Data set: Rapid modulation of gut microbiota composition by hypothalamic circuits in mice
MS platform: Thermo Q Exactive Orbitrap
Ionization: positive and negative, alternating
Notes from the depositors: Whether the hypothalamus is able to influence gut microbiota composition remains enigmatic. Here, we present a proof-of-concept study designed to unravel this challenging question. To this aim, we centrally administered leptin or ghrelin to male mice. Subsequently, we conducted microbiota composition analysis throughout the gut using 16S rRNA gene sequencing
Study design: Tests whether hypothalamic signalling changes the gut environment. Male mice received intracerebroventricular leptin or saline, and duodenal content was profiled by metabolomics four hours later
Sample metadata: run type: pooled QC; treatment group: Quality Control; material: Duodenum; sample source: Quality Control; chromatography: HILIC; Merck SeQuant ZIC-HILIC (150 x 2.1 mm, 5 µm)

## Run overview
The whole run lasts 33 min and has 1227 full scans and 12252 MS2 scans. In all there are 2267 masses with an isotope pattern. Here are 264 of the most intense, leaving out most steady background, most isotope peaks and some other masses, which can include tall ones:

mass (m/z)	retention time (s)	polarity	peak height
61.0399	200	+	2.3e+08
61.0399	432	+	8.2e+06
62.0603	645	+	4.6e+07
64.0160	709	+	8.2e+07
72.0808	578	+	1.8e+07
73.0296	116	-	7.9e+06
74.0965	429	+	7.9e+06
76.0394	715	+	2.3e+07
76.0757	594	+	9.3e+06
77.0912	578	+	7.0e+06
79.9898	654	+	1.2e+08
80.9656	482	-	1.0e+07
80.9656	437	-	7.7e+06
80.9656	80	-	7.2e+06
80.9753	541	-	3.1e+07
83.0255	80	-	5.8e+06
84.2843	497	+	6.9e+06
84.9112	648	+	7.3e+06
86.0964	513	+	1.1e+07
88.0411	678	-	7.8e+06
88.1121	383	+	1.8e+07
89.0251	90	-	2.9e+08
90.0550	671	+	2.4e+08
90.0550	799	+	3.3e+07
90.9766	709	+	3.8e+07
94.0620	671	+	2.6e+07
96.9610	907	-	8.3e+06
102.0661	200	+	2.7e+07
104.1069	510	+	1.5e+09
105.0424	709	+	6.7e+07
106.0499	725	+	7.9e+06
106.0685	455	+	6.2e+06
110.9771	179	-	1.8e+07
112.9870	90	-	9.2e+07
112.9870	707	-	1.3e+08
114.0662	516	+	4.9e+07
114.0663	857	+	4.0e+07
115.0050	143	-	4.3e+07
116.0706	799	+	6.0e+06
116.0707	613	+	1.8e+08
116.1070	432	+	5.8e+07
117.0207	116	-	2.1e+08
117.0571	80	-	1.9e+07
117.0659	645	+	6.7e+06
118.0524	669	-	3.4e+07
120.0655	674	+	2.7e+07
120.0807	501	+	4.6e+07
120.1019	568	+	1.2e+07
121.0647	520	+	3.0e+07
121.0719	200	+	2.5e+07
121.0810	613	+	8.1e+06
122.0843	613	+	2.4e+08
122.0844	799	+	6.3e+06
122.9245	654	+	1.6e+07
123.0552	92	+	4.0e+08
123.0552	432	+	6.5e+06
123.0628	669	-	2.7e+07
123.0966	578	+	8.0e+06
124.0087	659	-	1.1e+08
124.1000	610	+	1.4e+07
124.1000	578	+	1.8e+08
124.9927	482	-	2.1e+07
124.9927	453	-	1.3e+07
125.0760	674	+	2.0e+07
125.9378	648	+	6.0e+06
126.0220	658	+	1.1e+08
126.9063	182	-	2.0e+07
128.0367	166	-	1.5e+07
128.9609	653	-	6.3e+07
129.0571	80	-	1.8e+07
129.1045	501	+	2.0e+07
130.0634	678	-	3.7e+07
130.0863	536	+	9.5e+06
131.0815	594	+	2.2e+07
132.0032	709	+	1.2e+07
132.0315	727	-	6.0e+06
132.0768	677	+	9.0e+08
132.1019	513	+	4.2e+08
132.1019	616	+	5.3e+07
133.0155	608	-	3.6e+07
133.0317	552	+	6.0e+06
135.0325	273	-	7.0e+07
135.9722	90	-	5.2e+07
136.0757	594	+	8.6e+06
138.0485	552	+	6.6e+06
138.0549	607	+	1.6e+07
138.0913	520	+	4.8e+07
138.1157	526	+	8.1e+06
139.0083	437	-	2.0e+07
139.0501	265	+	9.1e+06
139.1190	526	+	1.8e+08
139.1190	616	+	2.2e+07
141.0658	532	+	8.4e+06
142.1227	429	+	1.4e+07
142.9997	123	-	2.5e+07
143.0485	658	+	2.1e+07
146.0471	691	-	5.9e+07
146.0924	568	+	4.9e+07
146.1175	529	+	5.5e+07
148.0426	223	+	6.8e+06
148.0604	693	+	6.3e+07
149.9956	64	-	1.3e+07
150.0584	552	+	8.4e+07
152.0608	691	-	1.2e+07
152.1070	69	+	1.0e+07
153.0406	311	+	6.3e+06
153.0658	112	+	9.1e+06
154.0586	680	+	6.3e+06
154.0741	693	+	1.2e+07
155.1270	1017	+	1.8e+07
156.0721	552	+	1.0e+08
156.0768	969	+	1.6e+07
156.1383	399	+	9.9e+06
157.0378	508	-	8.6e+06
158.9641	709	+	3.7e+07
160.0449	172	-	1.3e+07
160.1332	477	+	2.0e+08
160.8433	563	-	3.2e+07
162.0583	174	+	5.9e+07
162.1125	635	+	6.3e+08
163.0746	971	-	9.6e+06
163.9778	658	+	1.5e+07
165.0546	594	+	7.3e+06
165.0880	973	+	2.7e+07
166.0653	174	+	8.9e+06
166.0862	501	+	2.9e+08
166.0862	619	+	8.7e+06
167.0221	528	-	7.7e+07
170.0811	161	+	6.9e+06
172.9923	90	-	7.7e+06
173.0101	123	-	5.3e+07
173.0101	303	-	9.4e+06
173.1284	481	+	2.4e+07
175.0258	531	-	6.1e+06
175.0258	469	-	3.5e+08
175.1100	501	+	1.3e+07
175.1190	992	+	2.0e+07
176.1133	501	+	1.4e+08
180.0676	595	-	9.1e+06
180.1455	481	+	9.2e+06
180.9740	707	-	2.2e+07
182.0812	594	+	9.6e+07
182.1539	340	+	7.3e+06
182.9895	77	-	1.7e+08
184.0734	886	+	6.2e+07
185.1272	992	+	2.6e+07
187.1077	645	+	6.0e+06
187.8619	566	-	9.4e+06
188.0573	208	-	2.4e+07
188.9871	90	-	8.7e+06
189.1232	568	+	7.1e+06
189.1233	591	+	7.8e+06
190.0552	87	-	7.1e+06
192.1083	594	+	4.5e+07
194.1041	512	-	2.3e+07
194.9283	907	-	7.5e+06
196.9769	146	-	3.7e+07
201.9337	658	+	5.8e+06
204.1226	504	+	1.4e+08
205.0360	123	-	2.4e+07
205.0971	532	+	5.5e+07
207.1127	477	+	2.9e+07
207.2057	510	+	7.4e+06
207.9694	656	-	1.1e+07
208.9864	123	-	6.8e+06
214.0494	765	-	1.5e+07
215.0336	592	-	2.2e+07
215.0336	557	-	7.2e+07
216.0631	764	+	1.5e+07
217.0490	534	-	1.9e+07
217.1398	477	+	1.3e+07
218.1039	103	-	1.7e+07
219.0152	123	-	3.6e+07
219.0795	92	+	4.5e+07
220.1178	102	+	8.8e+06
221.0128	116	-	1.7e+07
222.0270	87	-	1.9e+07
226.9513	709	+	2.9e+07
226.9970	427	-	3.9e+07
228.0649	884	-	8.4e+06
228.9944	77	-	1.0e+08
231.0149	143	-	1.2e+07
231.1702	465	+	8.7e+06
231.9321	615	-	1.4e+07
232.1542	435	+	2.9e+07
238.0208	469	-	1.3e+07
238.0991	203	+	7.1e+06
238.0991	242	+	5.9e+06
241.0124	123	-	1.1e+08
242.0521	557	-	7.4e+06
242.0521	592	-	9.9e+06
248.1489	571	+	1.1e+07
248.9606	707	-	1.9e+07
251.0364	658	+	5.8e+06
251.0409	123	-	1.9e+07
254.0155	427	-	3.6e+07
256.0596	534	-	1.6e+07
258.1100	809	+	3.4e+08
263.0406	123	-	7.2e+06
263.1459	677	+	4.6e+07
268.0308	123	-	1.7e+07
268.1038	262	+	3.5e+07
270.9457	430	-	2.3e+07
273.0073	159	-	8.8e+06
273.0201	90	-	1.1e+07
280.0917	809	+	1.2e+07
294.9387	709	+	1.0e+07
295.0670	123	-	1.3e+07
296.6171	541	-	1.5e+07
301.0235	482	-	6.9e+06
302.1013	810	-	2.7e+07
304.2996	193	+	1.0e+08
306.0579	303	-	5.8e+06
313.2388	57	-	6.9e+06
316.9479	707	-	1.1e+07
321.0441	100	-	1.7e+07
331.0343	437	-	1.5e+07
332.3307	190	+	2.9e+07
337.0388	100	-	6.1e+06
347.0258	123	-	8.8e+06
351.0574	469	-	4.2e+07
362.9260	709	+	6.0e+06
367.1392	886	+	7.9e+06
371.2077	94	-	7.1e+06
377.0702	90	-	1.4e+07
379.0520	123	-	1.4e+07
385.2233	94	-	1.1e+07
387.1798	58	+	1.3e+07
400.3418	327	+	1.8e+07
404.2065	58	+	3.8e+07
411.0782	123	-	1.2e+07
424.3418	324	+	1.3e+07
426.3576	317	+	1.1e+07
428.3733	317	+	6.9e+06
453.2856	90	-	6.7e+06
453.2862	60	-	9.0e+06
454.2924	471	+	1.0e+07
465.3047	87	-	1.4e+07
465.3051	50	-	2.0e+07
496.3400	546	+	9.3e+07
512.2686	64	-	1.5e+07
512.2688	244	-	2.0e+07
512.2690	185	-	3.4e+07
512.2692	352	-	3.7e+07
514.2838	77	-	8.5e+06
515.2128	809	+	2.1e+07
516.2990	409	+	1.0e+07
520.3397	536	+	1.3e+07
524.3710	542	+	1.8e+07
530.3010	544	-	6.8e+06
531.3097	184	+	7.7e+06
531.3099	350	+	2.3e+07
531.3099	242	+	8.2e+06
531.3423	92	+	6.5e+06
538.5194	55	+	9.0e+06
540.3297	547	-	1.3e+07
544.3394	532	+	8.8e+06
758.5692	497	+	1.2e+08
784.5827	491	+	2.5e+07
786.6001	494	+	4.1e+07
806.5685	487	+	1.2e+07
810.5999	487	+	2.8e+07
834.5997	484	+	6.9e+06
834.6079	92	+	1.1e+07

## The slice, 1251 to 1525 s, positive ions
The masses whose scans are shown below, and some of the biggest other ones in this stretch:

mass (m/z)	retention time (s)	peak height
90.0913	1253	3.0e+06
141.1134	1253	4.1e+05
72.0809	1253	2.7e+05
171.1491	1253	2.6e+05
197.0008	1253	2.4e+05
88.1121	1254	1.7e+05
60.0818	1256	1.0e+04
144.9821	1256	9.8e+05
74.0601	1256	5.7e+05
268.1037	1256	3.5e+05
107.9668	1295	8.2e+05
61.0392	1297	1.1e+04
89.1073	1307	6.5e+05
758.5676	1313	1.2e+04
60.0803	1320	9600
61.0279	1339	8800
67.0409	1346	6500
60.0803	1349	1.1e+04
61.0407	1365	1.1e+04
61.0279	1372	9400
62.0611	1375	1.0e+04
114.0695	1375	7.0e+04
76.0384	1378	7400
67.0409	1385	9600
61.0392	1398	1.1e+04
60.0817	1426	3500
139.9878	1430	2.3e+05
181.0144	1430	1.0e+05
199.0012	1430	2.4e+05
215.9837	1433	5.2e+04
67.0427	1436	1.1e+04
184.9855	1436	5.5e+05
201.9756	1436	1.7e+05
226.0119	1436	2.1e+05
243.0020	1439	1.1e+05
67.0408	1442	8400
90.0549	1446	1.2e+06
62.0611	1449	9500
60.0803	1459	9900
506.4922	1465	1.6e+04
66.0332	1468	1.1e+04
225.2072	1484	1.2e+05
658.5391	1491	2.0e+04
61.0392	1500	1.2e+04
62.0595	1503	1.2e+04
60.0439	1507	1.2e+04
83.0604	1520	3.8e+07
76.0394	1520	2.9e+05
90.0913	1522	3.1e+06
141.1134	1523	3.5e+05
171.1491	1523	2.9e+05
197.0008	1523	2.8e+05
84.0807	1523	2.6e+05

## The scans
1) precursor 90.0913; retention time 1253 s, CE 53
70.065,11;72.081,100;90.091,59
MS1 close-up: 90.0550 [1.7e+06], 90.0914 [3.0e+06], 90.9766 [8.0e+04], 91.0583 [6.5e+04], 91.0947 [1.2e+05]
[M+H]+ of C4H11NO, probably Dimethylethanolamine, CN(C)CCO.
Peak formulas, by exact mass:
m/z 72.081 C4H10N+ (loss of H2O)
m/z 90.091 C4H12NO+ (precursor)
Possible structures for C4H11NO [M+H]+ (probability):
77% Dimethylethanolamine, CN(C)CCO
23% not listed

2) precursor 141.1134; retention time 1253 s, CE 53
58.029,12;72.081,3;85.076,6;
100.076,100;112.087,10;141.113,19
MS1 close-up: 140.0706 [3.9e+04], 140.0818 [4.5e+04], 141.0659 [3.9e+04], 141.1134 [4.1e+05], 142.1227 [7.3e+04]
The ion is C6H13N4+.

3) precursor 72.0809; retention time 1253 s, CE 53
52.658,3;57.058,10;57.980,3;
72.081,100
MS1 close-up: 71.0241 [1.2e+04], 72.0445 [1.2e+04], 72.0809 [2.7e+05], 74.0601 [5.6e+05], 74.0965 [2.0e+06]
The ion is C4H10N+. This scan alone may not settle the call.
Possible structures (probability):
29% Dimethylethanolamine, CN(C)CCO as [M+H-H2O]+
3% N-ethenylethanamine, C=CNCC as [M+H]+
68% not listed

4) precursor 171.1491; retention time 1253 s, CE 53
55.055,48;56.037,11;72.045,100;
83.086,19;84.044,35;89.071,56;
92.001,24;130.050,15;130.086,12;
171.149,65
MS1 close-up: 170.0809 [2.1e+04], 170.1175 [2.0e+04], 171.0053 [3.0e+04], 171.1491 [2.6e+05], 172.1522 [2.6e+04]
[M+H]+ of C9H18N2O; best candidate, uncertain: 3-Cyclohexyl-1,1-dimethylurea, CN(C)C(=O)NC1CCCCC1.
Peak formulas, by exact mass:
m/z 55.055 C4H7+
m/z 72.045 C3H6NO+ (loss of C6H13N)
m/z 83.086 C6H11+ (loss of C3H8N2O)
m/z 84.044 C4H6NO+ (loss of C5H13N)
m/z 89.071 C3H9N2O+ (loss of C6H10)
m/z 171.149 C9H19N2O+ (precursor)
Possible structures for C9H18N2O [M+H]+ (probability):
60% 3-Cyclohexyl-1,1-dimethylurea, CN(C)C(=O)NC1CCCCC1
10% N,N,4,4,6-pentamethyl-5,6-dihydro-1,3-oxazin-2-amine, CC1CC(C)(C)N=C(N(C)C)O1
30% not listed

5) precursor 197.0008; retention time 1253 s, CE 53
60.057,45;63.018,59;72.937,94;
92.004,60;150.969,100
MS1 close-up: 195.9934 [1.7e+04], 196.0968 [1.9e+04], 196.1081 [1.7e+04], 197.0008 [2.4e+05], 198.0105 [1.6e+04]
Reads as inorganic or metal-containing ion. This scan alone may not settle the call.

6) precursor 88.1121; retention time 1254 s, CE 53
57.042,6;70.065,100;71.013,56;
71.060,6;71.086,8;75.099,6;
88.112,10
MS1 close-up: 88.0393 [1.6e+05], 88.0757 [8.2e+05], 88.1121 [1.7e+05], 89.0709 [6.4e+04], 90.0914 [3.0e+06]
The ion is C5H14N+. The spectrum may be mixed.

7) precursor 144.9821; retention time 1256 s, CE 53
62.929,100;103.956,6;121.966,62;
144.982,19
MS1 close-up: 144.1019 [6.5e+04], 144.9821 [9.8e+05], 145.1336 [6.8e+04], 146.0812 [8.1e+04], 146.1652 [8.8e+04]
Reads as inorganic or metal-containing ion.

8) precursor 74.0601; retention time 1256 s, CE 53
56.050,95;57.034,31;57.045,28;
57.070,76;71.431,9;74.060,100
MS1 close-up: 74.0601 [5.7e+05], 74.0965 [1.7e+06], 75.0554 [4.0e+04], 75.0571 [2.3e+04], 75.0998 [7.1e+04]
Likely formula C3H7NO ([M+H]+, ion C3H8NO+). The spectrum may be mixed.
Peak formulas, by exact mass:
m/z 56.050 C3H6N+ (loss of H2O)
m/z 57.034 C3H5O+ (loss of NH3)
m/z 74.060 C3H8NO+ (precursor)
Possible structures for C3H7NO [M+H]+ (probability):
42% Aminoacetone, CC(=O)CN
6% Acetone oxime, CC(C)=NO
3% N-Methylacetamide, CNC(C)=O
3% 3-Aminopropanal, NCCC=O
46% not listed

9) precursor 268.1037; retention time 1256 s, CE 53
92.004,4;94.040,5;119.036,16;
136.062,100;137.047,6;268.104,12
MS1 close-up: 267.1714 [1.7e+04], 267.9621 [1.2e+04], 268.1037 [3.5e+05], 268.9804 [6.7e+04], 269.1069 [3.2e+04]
[M+H]+ of C10H13N5O4, probably Adenosine, Nc1ncnc2c1ncn2C1OC(CO)C(O)C1O.
Peak formulas, by exact mass:
m/z 94.040 C4H4N3+
m/z 119.036 C5H3N4+
m/z 136.062 C5H6N5+ protonated adenine
m/z 137.047 C5H5N4O+
m/z 268.104 C10H14N5O4+ (precursor)
Possible structures for C10H13N5O4 [M+H]+ (probability):
84% Adenosine, Nc1ncnc2c1ncn2C1OC(CO)C(O)C1O
16% not listed

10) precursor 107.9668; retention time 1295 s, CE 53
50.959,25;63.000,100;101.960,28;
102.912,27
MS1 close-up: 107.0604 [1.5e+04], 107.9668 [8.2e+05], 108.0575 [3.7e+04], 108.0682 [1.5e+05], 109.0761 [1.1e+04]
Reads as inorganic or metal-containing ion.

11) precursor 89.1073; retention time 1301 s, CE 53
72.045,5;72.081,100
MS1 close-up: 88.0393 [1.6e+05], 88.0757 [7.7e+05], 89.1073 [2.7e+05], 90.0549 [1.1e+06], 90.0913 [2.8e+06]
The ion is C4H13N2+. Likely class: Organonitrogen compounds.
Peak formulas, by exact mass:
m/z 72.081 C4H10N+ (loss of NH3)
Possible structures for C4H12N2 [M+H]+ (probability):
11% Putrescine, NCCCCN
4% 1,1-Dimethylethylenediamine, CN(C)CCN
4% 3-aminopropyl(methanidyl)azanium, [CH2-][NH2+]CCCN
3% N-Ethylethylenediamine, CCNCCN
78% not listed

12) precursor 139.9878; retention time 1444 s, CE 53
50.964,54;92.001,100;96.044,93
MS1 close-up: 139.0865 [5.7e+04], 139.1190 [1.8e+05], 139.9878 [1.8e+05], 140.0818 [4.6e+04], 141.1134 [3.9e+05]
Reads as inorganic or metal-containing ion. This scan alone may not settle the call.

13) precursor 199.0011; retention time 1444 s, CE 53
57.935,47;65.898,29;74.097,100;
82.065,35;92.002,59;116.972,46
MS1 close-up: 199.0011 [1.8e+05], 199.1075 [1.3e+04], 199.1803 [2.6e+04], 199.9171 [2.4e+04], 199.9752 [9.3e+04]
Reads as inorganic or metal-containing ion. This scan alone may not settle the call.

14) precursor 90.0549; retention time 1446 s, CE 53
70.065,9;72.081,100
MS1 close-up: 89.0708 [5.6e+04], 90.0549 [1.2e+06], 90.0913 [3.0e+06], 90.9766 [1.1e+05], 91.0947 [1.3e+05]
The ion is C3H8NO2+. Some main peaks are unassigned, so the spectrum may be mixed. The spectrum may be mixed.

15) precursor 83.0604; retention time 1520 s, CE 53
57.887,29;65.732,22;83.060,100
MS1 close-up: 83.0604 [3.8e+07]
The ion is C4H7N2+. This scan alone may not settle the call.

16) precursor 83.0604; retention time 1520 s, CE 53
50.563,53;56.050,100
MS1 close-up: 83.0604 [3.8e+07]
The ion is C4H7N2+. This scan alone may not settle the call.
Peak formulas, by exact mass:
m/z 56.050 C3H6N+ (loss of HCN)
Possible structures for C4H6N2 [M+H]+ (probability):
13% Fomepizole, Cc1cn[nH]c1
87% not listed

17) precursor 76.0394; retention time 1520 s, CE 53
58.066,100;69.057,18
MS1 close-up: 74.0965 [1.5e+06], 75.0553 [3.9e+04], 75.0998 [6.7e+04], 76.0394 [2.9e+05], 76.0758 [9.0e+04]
The ion is C2H6NO2+. This scan alone may not settle the call. Some main peaks are unassigned, so the spectrum may be mixed.

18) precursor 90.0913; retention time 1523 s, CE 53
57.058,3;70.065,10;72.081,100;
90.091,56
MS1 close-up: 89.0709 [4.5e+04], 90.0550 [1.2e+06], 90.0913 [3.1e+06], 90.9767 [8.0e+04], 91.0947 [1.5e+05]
[M+H]+ of C4H11NO, probably Dimethylethanolamine, CN(C)CCO. Likely class: Organonitrogen compounds.
Peak formulas, by exact mass:
m/z 72.081 C4H10N+ (loss of H2O)
m/z 90.091 C4H12NO+ (precursor)
Possible structures for C4H11NO [M+H]+ (probability):
77% Dimethylethanolamine, CN(C)CCO
23% not listed

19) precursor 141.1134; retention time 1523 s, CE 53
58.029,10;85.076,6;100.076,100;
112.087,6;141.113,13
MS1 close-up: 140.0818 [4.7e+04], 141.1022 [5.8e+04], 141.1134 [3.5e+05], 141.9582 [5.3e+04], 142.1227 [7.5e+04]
The ion is C6H13N4+.

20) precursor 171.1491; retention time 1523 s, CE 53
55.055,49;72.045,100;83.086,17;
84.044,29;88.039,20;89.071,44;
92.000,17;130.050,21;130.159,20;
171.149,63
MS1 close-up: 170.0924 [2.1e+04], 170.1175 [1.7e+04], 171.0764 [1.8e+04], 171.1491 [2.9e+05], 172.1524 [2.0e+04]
[M+H]+ of C9H18N2O; best candidate, uncertain: 3-Cyclohexyl-1,1-dimethylurea, CN(C)C(=O)NC1CCCCC1.
Peak formulas, by exact mass:
m/z 55.055 C4H7+
m/z 72.045 C3H6NO+ (loss of C6H13N)
m/z 83.086 C6H11+ (loss of C3H8N2O)
m/z 84.044 C4H6NO+ (loss of C5H13N)
m/z 89.071 C3H9N2O+ (loss of C6H10)
m/z 171.149 C9H19N2O+ (precursor)
Possible structures for C9H18N2O [M+H]+ (probability):
60% 3-Cyclohexyl-1,1-dimethylurea, CN(C)C(=O)NC1CCCCC1
10% N,N,4,4,6-pentamethyl-5,6-dihydro-1,3-oxazin-2-amine, CC1CC(C)(C)N=C(N(C)C)O1
30% not listed

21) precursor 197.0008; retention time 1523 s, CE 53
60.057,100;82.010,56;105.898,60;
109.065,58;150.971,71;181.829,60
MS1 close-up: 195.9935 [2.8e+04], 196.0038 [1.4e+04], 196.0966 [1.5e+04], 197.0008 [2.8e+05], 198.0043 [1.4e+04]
Reads as inorganic or metal-containing ion. This scan alone may not settle the call.

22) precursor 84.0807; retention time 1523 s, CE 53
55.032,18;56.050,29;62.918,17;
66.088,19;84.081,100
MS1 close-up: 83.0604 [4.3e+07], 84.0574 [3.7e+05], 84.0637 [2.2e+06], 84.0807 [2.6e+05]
Likely formula C5H9N ([M+H]+, ion C5H10N+). The spectrum may be mixed.

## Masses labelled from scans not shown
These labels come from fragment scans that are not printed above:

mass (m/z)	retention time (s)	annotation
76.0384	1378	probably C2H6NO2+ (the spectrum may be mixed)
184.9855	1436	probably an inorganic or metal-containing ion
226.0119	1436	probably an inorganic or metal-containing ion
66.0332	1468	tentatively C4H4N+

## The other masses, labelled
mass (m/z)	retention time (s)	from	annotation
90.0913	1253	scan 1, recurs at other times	likely Dimethylethanolamine, C4H11NO [M+H]+ (perhaps background, or a peak's tail)
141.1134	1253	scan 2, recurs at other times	probably C6H13N4+ (perhaps background, or a peak's tail)
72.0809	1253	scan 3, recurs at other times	probably C4H10N+ (perhaps background, or a peak's tail)
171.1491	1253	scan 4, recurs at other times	tentatively 3-Cyclohexyl-1,1-dimethylurea, C9H18N2O [M+H]+ (perhaps background, or a peak's tail)
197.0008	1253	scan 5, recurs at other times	probably an inorganic or metal-containing ion (perhaps background, or a peak's tail)
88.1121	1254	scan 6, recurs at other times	probably C5H14N+ (the spectrum may be mixed) (perhaps background, or a peak's tail)
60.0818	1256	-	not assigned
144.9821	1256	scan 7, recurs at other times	probably an inorganic or metal-containing ion (perhaps background, or a peak's tail)
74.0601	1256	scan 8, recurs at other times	probably C3H7NO [M+H]+ (the spectrum may be mixed) (perhaps background, or a peak's tail)
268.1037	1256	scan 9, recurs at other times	likely Adenosine, C10H13N5O4 [M+H]+ (perhaps background, or a peak's tail)
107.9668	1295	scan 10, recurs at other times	probably an inorganic or metal-containing ion (perhaps background, or a peak's tail)
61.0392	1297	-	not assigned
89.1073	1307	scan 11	C4H13N2+
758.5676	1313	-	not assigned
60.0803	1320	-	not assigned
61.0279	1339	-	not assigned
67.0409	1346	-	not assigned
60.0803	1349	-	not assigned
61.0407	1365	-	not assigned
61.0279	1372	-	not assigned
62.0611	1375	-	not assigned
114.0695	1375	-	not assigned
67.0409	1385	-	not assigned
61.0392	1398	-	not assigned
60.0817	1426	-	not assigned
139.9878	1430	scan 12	probably an inorganic or metal-containing ion
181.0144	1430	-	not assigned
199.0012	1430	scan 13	probably an inorganic or metal-containing ion
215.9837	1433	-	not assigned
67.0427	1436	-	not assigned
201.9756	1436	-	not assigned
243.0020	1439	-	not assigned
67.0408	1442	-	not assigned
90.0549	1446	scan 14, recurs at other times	probably C3H8NO2+ (the spectrum may be mixed) (perhaps background, or a peak's tail)
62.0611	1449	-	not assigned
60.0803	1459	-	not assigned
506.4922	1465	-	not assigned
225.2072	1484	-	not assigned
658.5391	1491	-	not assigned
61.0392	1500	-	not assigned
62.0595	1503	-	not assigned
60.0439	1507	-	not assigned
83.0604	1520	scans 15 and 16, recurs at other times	probably C4H7N2+ (perhaps background, or a peak's tail)
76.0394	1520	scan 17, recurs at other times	probably C2H6NO2+ (the spectrum may be mixed) (perhaps background, or a peak's tail)
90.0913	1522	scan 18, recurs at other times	likely Dimethylethanolamine, C4H11NO [M+H]+ (perhaps background, or a peak's tail)
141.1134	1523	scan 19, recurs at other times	probably C6H13N4+ (perhaps background, or a peak's tail)
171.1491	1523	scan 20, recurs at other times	tentatively 3-Cyclohexyl-1,1-dimethylurea, C9H18N2O [M+H]+ (perhaps background, or a peak's tail)
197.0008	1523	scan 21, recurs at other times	probably an inorganic or metal-containing ion (perhaps background, or a peak's tail)
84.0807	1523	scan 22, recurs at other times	probably C5H9N [M+H]+ (the spectrum may be mixed) (perhaps background, or a peak's tail)